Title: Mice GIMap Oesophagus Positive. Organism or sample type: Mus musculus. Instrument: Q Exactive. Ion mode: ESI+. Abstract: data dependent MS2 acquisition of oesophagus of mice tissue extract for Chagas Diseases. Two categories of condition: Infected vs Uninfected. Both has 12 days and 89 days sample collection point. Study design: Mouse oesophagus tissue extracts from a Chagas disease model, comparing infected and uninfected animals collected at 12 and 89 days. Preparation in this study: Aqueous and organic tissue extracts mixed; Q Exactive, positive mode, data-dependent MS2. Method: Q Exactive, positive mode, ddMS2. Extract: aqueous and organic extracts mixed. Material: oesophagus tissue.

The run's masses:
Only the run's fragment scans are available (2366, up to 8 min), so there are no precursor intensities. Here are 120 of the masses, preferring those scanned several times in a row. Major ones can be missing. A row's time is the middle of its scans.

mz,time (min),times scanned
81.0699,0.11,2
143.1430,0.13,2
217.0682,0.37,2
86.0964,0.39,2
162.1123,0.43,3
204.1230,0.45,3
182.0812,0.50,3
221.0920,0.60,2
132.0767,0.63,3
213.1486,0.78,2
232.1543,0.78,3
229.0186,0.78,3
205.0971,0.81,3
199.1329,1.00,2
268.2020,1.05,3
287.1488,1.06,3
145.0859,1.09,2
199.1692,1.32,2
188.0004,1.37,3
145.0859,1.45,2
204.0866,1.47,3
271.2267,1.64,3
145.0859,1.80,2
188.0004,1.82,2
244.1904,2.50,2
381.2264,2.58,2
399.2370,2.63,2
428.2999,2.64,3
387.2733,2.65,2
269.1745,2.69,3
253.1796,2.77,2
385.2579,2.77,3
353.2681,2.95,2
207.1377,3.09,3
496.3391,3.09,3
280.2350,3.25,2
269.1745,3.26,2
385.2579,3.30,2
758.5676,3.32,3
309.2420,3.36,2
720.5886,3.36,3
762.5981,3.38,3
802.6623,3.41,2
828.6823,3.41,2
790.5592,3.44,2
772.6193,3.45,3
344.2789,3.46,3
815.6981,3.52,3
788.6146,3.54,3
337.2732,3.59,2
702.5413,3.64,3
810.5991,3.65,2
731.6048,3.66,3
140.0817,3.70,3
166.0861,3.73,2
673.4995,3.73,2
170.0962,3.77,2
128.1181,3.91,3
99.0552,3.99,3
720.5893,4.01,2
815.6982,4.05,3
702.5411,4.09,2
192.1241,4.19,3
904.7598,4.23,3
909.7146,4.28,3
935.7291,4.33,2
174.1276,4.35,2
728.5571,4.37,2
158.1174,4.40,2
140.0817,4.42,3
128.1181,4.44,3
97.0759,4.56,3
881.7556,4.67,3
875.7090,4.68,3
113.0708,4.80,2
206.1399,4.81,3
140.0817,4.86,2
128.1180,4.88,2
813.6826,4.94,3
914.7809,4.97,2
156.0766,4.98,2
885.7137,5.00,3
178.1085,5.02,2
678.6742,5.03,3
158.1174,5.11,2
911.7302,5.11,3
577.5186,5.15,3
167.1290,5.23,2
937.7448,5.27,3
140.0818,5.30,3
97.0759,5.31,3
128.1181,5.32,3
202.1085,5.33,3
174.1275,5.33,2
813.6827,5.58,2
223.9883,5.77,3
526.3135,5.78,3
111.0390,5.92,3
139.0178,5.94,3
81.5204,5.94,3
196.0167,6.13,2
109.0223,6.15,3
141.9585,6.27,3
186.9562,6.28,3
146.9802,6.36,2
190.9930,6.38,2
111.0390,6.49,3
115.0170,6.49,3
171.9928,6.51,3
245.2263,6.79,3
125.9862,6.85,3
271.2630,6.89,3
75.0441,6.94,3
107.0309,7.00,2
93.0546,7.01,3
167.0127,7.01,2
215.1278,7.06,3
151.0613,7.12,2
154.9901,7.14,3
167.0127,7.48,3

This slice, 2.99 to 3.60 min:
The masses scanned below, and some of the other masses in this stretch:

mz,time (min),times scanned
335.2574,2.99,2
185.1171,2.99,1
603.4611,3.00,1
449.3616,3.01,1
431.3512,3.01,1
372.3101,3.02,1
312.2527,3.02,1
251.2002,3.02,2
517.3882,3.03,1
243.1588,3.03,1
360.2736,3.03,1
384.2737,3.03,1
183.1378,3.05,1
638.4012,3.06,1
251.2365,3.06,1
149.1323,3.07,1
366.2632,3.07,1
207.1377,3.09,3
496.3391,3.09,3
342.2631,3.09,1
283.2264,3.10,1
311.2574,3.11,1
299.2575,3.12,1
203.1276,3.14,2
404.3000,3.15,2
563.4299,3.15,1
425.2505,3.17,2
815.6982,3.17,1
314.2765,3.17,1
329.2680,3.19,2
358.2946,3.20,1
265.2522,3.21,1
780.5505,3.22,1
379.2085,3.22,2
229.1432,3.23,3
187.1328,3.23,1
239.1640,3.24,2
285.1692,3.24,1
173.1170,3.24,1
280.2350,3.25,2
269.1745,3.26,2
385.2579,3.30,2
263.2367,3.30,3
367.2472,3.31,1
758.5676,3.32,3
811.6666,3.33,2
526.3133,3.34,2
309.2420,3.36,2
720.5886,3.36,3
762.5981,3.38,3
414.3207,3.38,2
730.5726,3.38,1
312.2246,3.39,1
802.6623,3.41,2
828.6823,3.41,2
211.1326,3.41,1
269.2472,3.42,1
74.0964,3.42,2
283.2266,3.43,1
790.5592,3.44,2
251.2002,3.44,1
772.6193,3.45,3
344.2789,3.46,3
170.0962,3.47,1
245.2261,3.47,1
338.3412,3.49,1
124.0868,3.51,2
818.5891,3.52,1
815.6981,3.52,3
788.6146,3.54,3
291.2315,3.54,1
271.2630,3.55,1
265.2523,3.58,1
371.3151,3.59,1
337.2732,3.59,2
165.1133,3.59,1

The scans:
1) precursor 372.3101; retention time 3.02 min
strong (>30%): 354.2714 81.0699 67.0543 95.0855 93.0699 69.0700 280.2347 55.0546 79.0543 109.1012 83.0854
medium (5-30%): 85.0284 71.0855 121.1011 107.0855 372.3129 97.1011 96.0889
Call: Best ion formula, uncertain: C21H42NO4+.
Peak assignments: 55.0546 C4H7+; 67.0543 C5H7+; 69.0700 C5H9+; 71.0855 C5H11+; 79.0543 C6H7+; 81.0699 C6H9+; 83.0854 C6H11+; 85.0284 C4H5O2+; 93.0699 C7H9+; 95.0855 C7H11+; 97.1011 C7H13+; 107.0855 C8H11+; 109.1012 C8H13+; 372.3129 C21H42NO4+ (precursor)

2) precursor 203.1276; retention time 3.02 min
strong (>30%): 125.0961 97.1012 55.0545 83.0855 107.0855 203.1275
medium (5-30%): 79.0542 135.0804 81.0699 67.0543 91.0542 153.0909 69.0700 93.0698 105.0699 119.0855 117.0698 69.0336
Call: Composition C10H19O4+; not identified further.
Peak assignments: 55.0545 C4H7+; 67.0543 C5H7+; 69.0336 C4H5O+; 69.0700 C5H9+; 79.0542 C6H7+; 81.0699 C6H9+; 83.0855 C6H11+; 91.0542 C7H7+; 93.0698 C7H9+; 97.1012 C7H13+; 105.0699 C8H9+; 107.0855 C8H11+; 117.0698 C9H9+; 119.0855 C9H11+; 125.0961 C8H13O+; 135.0804 C9H11O+; 153.0909 C9H13O2+; 203.1275 C10H19O4+ (precursor)

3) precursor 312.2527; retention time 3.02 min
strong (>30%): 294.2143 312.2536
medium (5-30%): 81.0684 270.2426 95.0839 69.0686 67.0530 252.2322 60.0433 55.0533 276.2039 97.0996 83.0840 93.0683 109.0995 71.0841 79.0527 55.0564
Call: Composition C18H34NO3+; not identified further. This scan alone may not settle the call.

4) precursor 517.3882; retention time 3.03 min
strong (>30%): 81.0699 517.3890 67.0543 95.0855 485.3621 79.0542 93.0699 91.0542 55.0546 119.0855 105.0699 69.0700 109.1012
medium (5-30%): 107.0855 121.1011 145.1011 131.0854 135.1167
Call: Composition C32H53O5+; not identified further.
Peak assignments: 55.0546 C4H7+; 67.0543 C5H7+; 69.0700 C5H9+; 79.0542 C6H7+; 81.0699 C6H9+; 91.0542 C7H7+; 93.0699 C7H9+; 95.0855 C7H11+; 105.0699 C8H9+; 107.0855 C8H11+; 109.1012 C8H13+; 119.0855 C9H11+; 131.0854 C10H11+; 135.1167 C10H15+; 145.1011 C11H13+; 485.3621 C31H49O4+; 517.3890 C32H53O5+ (precursor)

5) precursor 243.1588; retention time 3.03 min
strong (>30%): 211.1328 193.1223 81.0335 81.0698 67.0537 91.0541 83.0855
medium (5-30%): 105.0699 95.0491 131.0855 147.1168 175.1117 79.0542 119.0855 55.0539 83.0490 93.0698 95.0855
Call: Likely formula C13H22O4 ([M+H]+, ion C13H23O4+).
Peak assignments: 55.0539 C4H7+; 67.0537 C5H7+; 79.0542 C6H7+; 81.0335 C5H5O+; 81.0698 C6H9+; 83.0490 C5H7O+; 83.0855 C6H11+; 91.0541 C7H7+; 93.0698 C7H9+; 95.0491 C6H7O+; 95.0855 C7H11+; 105.0699 C8H9+; 119.0855 C9H11+; 131.0855 C10H11+; 147.1168 C11H15+; 175.1117 C12H15O+; 193.1223 C12H17O2+; 211.1328 C12H19O3+

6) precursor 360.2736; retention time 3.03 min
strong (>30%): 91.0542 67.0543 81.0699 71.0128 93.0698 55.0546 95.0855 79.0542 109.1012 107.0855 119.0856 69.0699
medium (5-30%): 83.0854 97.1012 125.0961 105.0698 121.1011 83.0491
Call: Composition C19H38NO5+; not identified further.
Peak assignments: 55.0546 C4H7+; 67.0543 C5H7+; 69.0699 C5H9+; 71.0128 C3H3O2+; 79.0542 C6H7+; 81.0699 C6H9+; 83.0491 C5H7O+; 83.0854 C6H11+; 91.0542 C7H7+; 93.0698 C7H9+; 95.0855 C7H11+; 97.1012 C7H13+; 105.0698 C8H9+; 107.0855 C8H11+; 109.1012 C8H13+; 119.0856 C9H11+; 125.0961 C8H13O+

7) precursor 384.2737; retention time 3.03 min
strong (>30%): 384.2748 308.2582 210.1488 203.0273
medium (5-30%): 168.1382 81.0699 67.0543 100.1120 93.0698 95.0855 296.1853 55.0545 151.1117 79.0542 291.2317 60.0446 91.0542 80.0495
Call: Composition C21H38NO5+; not identified further.
Peak assignments: 55.0545 C4H7+; 60.0446 C2H6NO+; 67.0543 C5H7+; 79.0542 C6H7+; 80.0495 C5H6N+; 81.0699 C6H9+; 91.0542 C7H7+; 93.0698 C7H9+; 95.0855 C7H11+; 100.1120 C6H14N+; 151.1117 C10H15O+; 168.1382 C10H18NO+; 210.1488 C12H20NO2+; 291.2317 C19H31O2+; 296.1853 C16H26NO4+; 308.2582 C19H34NO2+; 384.2748 C21H38NO5+ (precursor)

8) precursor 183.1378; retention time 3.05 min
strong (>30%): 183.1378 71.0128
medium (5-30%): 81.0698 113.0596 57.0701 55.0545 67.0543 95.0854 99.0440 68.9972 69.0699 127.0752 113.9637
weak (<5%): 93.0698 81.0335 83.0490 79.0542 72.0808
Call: Likely formula C11H18O2 ([M+H]+, ion C11H19O2+).
Peak assignments: 55.0545 C4H7+; 57.0701 C4H9+; 67.0543 C5H7+; 68.9972 C3HO2+; 69.0699 C5H9+; 71.0128 C3H3O2+; 79.0542 C6H7+; 81.0335 C5H5O+; 81.0698 C6H9+; 83.0490 C5H7O+; 93.0698 C7H9+; 95.0854 C7H11+; 99.0440 C5H7O2+; 113.0596 C6H9O2+; 127.0752 C7H11O2+; 183.1378 C11H19O2+ (precursor)
Ranked candidates for C11H18O2 [M+H]+: 18% 2-hexyl-2,3-dihydropyran-4-one, CCCCCCC1CC(=O)C=CO1; 4% 4-hexyl-3-hydroxycyclopent-2-en-1-one, CCCCCCC1CC(=O)C=C1O; 4% 3-methyl-2-pentyl-2,3-dihydropyran-4-one, CCCCCC1OC=CC(=O)C1C; 4% 2-methyl-2-pentyl-3H-pyran-4-one, CCCCCC1(C)CC(=O)C=CO1; 70% not listed

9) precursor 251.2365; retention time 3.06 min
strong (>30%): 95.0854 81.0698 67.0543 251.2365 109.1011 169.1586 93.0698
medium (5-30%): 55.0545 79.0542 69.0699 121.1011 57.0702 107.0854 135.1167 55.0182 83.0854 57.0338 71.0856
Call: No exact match. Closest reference: FA 18:2 ([M+H-H2O]+ 263.2369), shifted by -12.0000 (-C). Ion formula C17H31O+. Treat the relationship as a lead only.
Peak assignments: 55.0182 C3H3O+; 55.0545 C4H7+; 57.0702 C4H9+; 67.0543 C5H7+; 69.0699 C5H9+; 71.0856 C5H11+; 79.0542 C6H7+; 81.0698 C6H9+; 83.0854 C6H11+; 93.0698 C7H9+; 95.0854 C7H11+; 107.0854 C8H11+; 109.1011 C8H13+; 135.1167 C10H15+; 251.2365 C17H31O+ (precursor)

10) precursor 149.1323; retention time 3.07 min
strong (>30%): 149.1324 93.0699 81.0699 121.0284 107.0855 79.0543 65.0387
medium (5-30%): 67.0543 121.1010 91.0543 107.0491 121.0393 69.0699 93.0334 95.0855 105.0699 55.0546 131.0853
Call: Composition C11H17+; not identified further.
Peak assignments: 55.0546 C4H7+; 65.0387 C5H5+; 67.0543 C5H7+; 69.0699 C5H9+; 79.0543 C6H7+; 81.0699 C6H9+; 91.0543 C7H7+; 93.0699 C7H9+; 95.0855 C7H11+; 105.0699 C8H9+; 107.0855 C8H11+; 149.1324 C11H17+ (precursor)

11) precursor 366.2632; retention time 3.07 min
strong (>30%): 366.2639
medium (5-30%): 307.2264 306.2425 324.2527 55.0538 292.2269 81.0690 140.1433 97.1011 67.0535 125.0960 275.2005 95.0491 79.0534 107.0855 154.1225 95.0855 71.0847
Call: Composition C21H36NO4+; not identified further.
Peak assignments: 55.0538 C4H7+; 67.0535 C5H7+; 71.0847 C5H11+; 79.0534 C6H7+; 81.0690 C6H9+; 95.0491 C6H7O+; 95.0855 C7H11+; 97.1011 C7H13+; 107.0855 C8H11+; 125.0960 C8H13O+; 140.1433 C9H18N+; 154.1225 C9H16NO+; 275.2005 C18H27O2+; 292.2269 C18H30NO2+; 306.2425 C19H32NO2+; 307.2264 C19H31O3+; 324.2527 C19H34NO3+; 366.2639 C21H36NO4+ (precursor)

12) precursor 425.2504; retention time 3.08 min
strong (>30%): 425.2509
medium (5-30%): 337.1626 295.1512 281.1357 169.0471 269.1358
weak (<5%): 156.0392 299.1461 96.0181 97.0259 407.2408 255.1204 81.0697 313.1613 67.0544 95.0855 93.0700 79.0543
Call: Likely formula C21H38O7 ([M+Na]+, ion C21H38NaO7+).
Peak assignments: 67.0544 C5H7+; 79.0543 C6H7+; 81.0697 C6H9+; 93.0700 C7H9+; 95.0855 C7H11+; 97.0259 C3H6NaO2+; 169.0471 C6H10NaO4+; 255.1204 C11H20NaO5+; 269.1358 C12H22NaO5+; 281.1357 C13H22NaO5+; 295.1512 C14H24NaO5+; 299.1461 C13H24NaO6+; 313.1613 C14H26NaO6+; 337.1626 C16H26NaO6+; 407.2408 C21H36NaO6+; 425.2509 C21H38NaO7+ (precursor)

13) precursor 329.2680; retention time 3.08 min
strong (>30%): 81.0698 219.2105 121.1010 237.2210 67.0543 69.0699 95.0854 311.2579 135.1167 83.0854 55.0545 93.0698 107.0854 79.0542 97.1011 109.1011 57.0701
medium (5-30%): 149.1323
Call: A weak lead: MG 16:1, C19H36O4, [M+H]+.
Peak assignments: 55.0545 C4H7+; 57.0701 C4H9+; 67.0543 C5H7+; 69.0699 C5H9+; 79.0542 C6H7+; 81.0698 C6H9+; 83.0854 C6H11+; 93.0698 C7H9+; 95.0854 C7H11+; 97.1011 C7H13+; 107.0854 C8H11+; 109.1011 C8H13+; 135.1167 C10H15+; 149.1323 C11H17+; 219.2105 C16H27+; 237.2210 C16H29O+; 311.2579 C19H35O3+

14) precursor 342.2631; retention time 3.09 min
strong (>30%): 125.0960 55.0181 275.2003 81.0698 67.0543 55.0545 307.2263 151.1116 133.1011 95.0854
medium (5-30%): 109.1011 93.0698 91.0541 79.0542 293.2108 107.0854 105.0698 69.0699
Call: Composition C19H36NO4+; not identified further.
Peak assignments: 55.0181 C3H3O+; 55.0545 C4H7+; 67.0543 C5H7+; 69.0699 C5H9+; 79.0542 C6H7+; 81.0698 C6H9+; 91.0541 C7H7+; 93.0698 C7H9+; 95.0854 C7H11+; 105.0698 C8H9+; 107.0854 C8H11+; 109.1011 C8H13+; 125.0960 C8H13O+; 133.1011 C10H13+; 151.1116 C10H15O+; 275.2003 C18H27O2+; 293.2108 C18H29O3+; 307.2263 C19H31O3+

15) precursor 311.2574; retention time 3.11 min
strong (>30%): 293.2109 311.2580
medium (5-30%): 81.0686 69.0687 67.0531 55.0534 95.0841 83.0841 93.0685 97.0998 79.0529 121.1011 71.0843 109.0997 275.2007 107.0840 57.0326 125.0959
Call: Comes out with scan 13, and the two masses fit one molecule, C19H36O4, as [M+H]+ there and [M+H-H2O]+ here. That would make the ion C19H35O3+.

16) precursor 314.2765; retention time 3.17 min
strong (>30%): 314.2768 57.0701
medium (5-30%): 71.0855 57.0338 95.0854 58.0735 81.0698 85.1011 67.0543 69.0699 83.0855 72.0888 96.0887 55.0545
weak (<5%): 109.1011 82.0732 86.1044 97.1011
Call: Likely formula C19H36O3 ([M+H]+, ion C19H37O3+). What was isolated is the M+1 isotope of that ion.

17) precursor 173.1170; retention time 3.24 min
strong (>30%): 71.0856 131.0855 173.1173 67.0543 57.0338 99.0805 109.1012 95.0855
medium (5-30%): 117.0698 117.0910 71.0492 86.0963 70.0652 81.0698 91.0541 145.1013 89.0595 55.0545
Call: Precursor loses CH2O2 + H2O to 109.1012. Fragments with one fitting formula: 117.0910 C6H13O2+, 109.1012 C8H13+, 99.0805 C6H11O+, 95.0855 C7H11+, 89.0595 C4H9O2+, 81.0698 C6H9+, 71.0856 C5H11+, 71.0492 C4H7O+, 67.0543 C5H7+, 57.0338 C3H5O+, 55.0545 C4H7+. No formula scored well. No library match.

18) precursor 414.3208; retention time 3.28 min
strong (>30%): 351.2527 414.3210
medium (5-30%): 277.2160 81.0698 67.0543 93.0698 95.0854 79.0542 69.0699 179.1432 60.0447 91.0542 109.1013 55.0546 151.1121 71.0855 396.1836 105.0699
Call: Tentative formulas, best first: C23H44NO5+ 0.86. The first would be C23H43NO5 as [M+H]+. If C23H44NO5+: peaks explained: 351.2527 C21H35O4+, 179.1432 C12H19O+, 151.1121 C10H15O+, 109.1013 C8H13+, 105.0699 C8H9+, 95.0854 C7H11+, 93.0698 C7H9+, 91.0542 C7H7+, 81.0698 C6H9+, 79.0542 C6H7+, 71.0855 C5H11+, 69.0699 C5H9+, 67.0543 C5H7+, 60.0447 C2H6NO+, 55.0546 C4H7+. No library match.

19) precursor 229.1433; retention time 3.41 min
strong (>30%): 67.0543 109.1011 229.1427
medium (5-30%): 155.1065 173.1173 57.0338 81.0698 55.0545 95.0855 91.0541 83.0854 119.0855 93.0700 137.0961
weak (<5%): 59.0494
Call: Composition C12H21O4+; not identified further.
Peak assignments: 55.0545 C4H7+; 57.0338 C3H5O+; 59.0494 C3H7O+; 67.0543 C5H7+; 81.0698 C6H9+; 83.0854 C6H11+; 91.0541 C7H7+; 93.0700 C7H9+; 95.0855 C7H11+; 109.1011 C8H13+; 119.0855 C9H11+; 137.0961 C9H13O+; 155.1065 C9H15O2+; 173.1173 C9H17O3+; 229.1427 C12H21O4+ (precursor)

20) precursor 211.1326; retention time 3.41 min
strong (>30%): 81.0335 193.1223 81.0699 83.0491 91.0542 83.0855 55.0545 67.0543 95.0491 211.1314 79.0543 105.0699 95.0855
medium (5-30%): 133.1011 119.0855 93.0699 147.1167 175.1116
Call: Composition C12H19O3+; not identified further.
Peak assignments: 55.0545 C4H7+; 67.0543 C5H7+; 79.0543 C6H7+; 81.0335 C5H5O+; 81.0699 C6H9+; 83.0491 C5H7O+; 83.0855 C6H11+; 91.0542 C7H7+; 93.0699 C7H9+; 95.0491 C6H7O+; 95.0855 C7H11+; 105.0699 C8H9+; 119.0855 C9H11+; 133.1011 C10H13+; 147.1167 C11H15+; 175.1116 C12H15O+; 193.1223 C12H17O2+; 211.1314 C12H19O3+ (precursor)
Ranked candidates for C12H18O3 [M+H]+: 47% 2-furan-octanoic acid, O=C(O)CCCCCCCc1ccco1; 53% not listed

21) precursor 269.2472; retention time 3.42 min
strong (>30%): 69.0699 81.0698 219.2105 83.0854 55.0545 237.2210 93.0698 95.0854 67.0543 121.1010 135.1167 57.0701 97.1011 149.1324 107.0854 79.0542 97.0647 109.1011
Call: Composition C17H33O2+; not identified further.
Peak assignments: 55.0545 C4H7+; 57.0701 C4H9+; 67.0543 C5H7+; 69.0699 C5H9+; 79.0542 C6H7+; 81.0698 C6H9+; 83.0854 C6H11+; 93.0698 C7H9+; 95.0854 C7H11+; 97.0647 C6H9O+; 97.1011 C7H13+; 107.0854 C8H11+; 109.1011 C8H13+; 135.1167 C10H15+; 219.2105 C16H27+; 237.2210 C16H29O+
Ranked candidates for C17H34O3 [M+H-H2O]+: 7% methyl 7-hydroxyhexadecanoate, CCCCCCCCCC(O)CCCCCC(=O)OC; 7% methyl 10-hydroxyhexadecanoate, CCCCCCC(O)CCCCCCCCC(=O)OC; 6% methyl 8-hydroxyhexadecanoate, CCCCCCCCC(O)CCCCCCC(=O)OC; 5% methyl 6-hydroxyhexadecanoate, CCCCCCCCCCC(O)CCCCC(=O)OC; 3% methyl 9-hydroxyhexadecanoate, CCCCCCCC(O)CCCCCCCC(=O)OC; 72% not listed

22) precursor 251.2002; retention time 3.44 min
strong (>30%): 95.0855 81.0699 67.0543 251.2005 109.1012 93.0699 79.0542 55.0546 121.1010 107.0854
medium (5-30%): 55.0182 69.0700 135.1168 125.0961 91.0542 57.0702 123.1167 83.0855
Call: Composition C16H27O2+; not identified further.
Peak assignments: 55.0182 C3H3O+; 55.0546 C4H7+; 57.0702 C4H9+; 67.0543 C5H7+; 69.0700 C5H9+; 79.0542 C6H7+; 81.0699 C6H9+; 83.0855 C6H11+; 91.0542 C7H7+; 93.0699 C7H9+; 95.0855 C7H11+; 107.0854 C8H11+; 109.1012 C8H13+; 123.1167 C9H15+; 125.0961 C8H13O+; 135.1168 C10H15+; 251.2005 C16H27O2+ (precursor)

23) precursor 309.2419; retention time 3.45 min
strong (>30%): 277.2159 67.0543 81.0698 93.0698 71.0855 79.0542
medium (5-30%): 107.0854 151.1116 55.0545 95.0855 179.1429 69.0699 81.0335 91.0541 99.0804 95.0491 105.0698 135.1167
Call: Composition C19H33O3+; not identified further.
Peak assignments: 55.0545 C4H7+; 67.0543 C5H7+; 69.0699 C5H9+; 71.0855 C5H11+; 79.0542 C6H7+; 81.0335 C5H5O+; 81.0698 C6H9+; 91.0541 C7H7+; 93.0698 C7H9+; 95.0491 C6H7O+; 95.0855 C7H11+; 99.0804 C6H11O+; 105.0698 C8H9+; 107.0854 C8H11+; 135.1167 C10H15+; 151.1116 C10H15O+; 179.1429 C12H19O+; 277.2159 C18H29O2+

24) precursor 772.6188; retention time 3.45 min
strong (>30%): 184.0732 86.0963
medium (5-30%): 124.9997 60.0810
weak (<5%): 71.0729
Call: Level 3: PC O-36:2 | C44H86NO7P | [M+H]+.
Peak assignments: 60.0810 C3H10N+; 86.0963 C5H12N+; 124.9997 C2H6O4P+; 184.0732 C5H15NO4P+

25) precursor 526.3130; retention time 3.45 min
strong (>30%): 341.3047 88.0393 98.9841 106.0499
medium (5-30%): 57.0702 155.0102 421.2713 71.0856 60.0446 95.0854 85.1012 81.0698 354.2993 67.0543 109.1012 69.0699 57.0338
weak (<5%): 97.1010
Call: [M+H]+ of LPS 18:0, C24H48NO9P.
Peak assignments: 57.0338 C3H5O+; 57.0702 C4H9+; 60.0446 C2H6NO+; 67.0543 C5H7+; 69.0699 C5H9+; 71.0856 C5H11+; 81.0698 C6H9+; 85.1012 C6H13+; 88.0393 C3H6NO2+; 95.0854 C7H11+; 97.1010 C7H13+; 98.9841 H4O4P+; 106.0499 C3H8NO3+; 109.1012 C8H13+; 155.0102 C3H8O5P+; 341.3047 C21H41O3+; 354.2993 C21H40NO3+; 421.2713 C21H42O6P+

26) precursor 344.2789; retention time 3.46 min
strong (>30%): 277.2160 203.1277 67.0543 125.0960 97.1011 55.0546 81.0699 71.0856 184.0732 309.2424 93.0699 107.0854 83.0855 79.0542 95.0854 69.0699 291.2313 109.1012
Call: Level 4: C19H38NO4+.
Peak assignments: 55.0546 C4H7+; 67.0543 C5H7+; 69.0699 C5H9+; 71.0856 C5H11+; 79.0542 C6H7+; 81.0699 C6H9+; 83.0855 C6H11+; 93.0699 C7H9+; 95.0854 C7H11+; 97.1011 C7H13+; 107.0854 C8H11+; 109.1012 C8H13+; 125.0960 C8H13O+; 203.1277 C10H19O4+; 277.2160 C18H29O2+; 291.2313 C19H31O2+; 309.2424 C19H33O3+

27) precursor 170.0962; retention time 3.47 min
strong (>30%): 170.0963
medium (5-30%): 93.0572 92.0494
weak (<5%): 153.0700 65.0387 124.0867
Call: Composition C12H12N+; not identified further.
Peak assignments: 65.0387 C5H5+; 92.0494 C6H6N+; 93.0572 C6H7N+•; 153.0700 C12H9+; 170.0963 C12H12N+ (precursor)

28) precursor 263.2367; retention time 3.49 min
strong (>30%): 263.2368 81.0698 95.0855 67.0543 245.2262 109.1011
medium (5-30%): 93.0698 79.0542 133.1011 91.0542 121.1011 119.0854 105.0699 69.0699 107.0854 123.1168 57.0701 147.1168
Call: Composition C18H31O+; not identified further.
Peak assignments: 57.0701 C4H9+; 67.0543 C5H7+; 69.0699 C5H9+; 79.0542 C6H7+; 81.0698 C6H9+; 91.0542 C7H7+; 93.0698 C7H9+; 95.0855 C7H11+; 105.0699 C8H9+; 107.0854 C8H11+; 109.1011 C8H13+; 119.0854 C9H11+; 123.1168 C9H15+; 133.1011 C10H13+; 147.1168 C11H15+; 245.2262 C18H29+; 263.2368 C18H31O+ (precursor)

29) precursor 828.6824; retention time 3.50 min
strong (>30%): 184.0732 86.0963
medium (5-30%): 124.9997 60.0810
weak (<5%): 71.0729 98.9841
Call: ether phosphatidylcholine; PC O-40:2; C48H94NO7P; [M+H]+. Only the total of carbons and double bonds is known.
Peak assignments: 60.0810 C3H10N+; 86.0963 C5H12N+; 98.9841 H4O4P+; 124.9997 C2H6O4P+; 184.0732 C5H15NO4P+

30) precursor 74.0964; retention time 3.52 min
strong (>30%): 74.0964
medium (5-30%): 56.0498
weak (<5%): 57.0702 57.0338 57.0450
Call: Best ion formula, uncertain: C4H12N+.

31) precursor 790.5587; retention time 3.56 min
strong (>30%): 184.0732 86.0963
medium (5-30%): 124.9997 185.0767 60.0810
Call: A weak lead: PC 34:2;O2, C42H80NO10P, [M+H]+.
Peak assignments: 60.0810 C3H10N+; 86.0963 C5H12N+; 124.9997 C2H6O4P+; 184.0732 C5H15NO4P+

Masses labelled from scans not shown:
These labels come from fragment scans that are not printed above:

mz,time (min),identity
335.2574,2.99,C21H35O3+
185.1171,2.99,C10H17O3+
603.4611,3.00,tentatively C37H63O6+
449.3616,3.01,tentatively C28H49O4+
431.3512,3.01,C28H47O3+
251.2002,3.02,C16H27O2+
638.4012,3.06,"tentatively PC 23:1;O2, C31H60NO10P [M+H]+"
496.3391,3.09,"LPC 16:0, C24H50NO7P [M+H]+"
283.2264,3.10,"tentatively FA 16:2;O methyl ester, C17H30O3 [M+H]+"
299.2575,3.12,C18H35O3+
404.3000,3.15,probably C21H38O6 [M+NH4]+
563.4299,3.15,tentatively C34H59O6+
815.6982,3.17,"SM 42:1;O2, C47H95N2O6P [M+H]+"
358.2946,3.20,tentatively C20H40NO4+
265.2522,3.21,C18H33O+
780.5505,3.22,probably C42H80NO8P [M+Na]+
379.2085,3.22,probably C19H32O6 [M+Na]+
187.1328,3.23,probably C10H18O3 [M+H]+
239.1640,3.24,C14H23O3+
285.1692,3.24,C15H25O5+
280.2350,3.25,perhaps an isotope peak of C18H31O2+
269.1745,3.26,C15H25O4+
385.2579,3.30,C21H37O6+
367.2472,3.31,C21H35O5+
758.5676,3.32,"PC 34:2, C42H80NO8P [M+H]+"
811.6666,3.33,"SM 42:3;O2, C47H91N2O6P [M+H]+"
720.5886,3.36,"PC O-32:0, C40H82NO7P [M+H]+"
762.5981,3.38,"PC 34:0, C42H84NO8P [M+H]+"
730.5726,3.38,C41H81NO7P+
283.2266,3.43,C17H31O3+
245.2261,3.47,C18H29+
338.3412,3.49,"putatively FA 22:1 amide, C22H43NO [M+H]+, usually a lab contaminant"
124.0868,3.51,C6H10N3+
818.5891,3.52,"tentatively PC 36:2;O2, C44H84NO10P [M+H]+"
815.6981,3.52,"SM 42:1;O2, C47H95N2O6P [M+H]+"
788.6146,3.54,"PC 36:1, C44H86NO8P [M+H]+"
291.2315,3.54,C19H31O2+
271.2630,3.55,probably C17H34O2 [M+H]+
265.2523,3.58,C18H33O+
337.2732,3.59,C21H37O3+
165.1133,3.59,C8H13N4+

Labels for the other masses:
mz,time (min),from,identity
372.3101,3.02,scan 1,tentatively C21H42NO4+
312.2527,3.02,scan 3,probably C18H34NO3+
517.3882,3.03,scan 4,C32H53O5+
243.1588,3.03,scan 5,probably C13H22O4 [M+H]+
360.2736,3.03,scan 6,C19H38NO5+
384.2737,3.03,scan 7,C21H38NO5+
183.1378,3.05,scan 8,probably C11H18O2 [M+H]+
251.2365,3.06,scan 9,C17H31O+
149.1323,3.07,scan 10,C11H17+
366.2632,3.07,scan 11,C21H36NO4+
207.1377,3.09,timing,probably [M+H-2H2O]+ of the molecule that gives 243.1588 (C13H22O4)
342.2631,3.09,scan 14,C19H36NO4+
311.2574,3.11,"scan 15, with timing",probably [M+H-H2O]+ of the molecule that gives 329.2680 (tentatively MG 16:1)
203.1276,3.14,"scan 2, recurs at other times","C10H19O4+ (perhaps background, or a peak's tail)"
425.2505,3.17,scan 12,probably C21H38O7 [M+Na]+
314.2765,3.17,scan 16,perhaps an isotope peak of C19H37O3+
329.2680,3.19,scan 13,"tentatively MG 16:1, C19H36O4 [M+H]+"
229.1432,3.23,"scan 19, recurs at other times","C12H21O4+ (perhaps background, or a peak's tail)"
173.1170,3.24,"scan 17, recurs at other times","unknown (perhaps background, or a peak's tail)"
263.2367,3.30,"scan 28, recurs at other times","C18H31O+ (perhaps background, or a peak's tail)"
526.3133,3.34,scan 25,"LPS 18:0, C24H48NO9P [M+H]+"
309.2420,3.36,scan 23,C19H33O3+
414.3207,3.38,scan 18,unknown
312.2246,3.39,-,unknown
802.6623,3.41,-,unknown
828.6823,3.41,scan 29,"PC O-40:2, C48H94NO7P [M+H]+"
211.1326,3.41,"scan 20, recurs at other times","C12H19O3+ (perhaps background, or a peak's tail)"
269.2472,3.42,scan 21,C17H33O2+
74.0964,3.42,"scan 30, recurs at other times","tentatively C4H12N+ (perhaps background, or a peak's tail)"
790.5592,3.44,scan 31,"tentatively PC 34:2;O2, C42H80NO10P [M+H]+"
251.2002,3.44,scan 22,C16H27O2+
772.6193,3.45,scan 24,"PC O-36:2, C44H86NO7P [M+H]+"
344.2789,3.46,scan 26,C19H38NO4+
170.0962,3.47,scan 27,C12H12N+
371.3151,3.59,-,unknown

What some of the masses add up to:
- At 3.03 min, 2 masses probably come from one molecule, C13H22O4: 243.1588 [M+H]+ and 207.1377 [M+H-2H2O]+.
- At 3.19 min, 2 masses probably come from one molecule, tentatively MG 16:1 (C19H36O4): 329.2680 [M+H]+ and 311.2574 [M+H-H2O]+.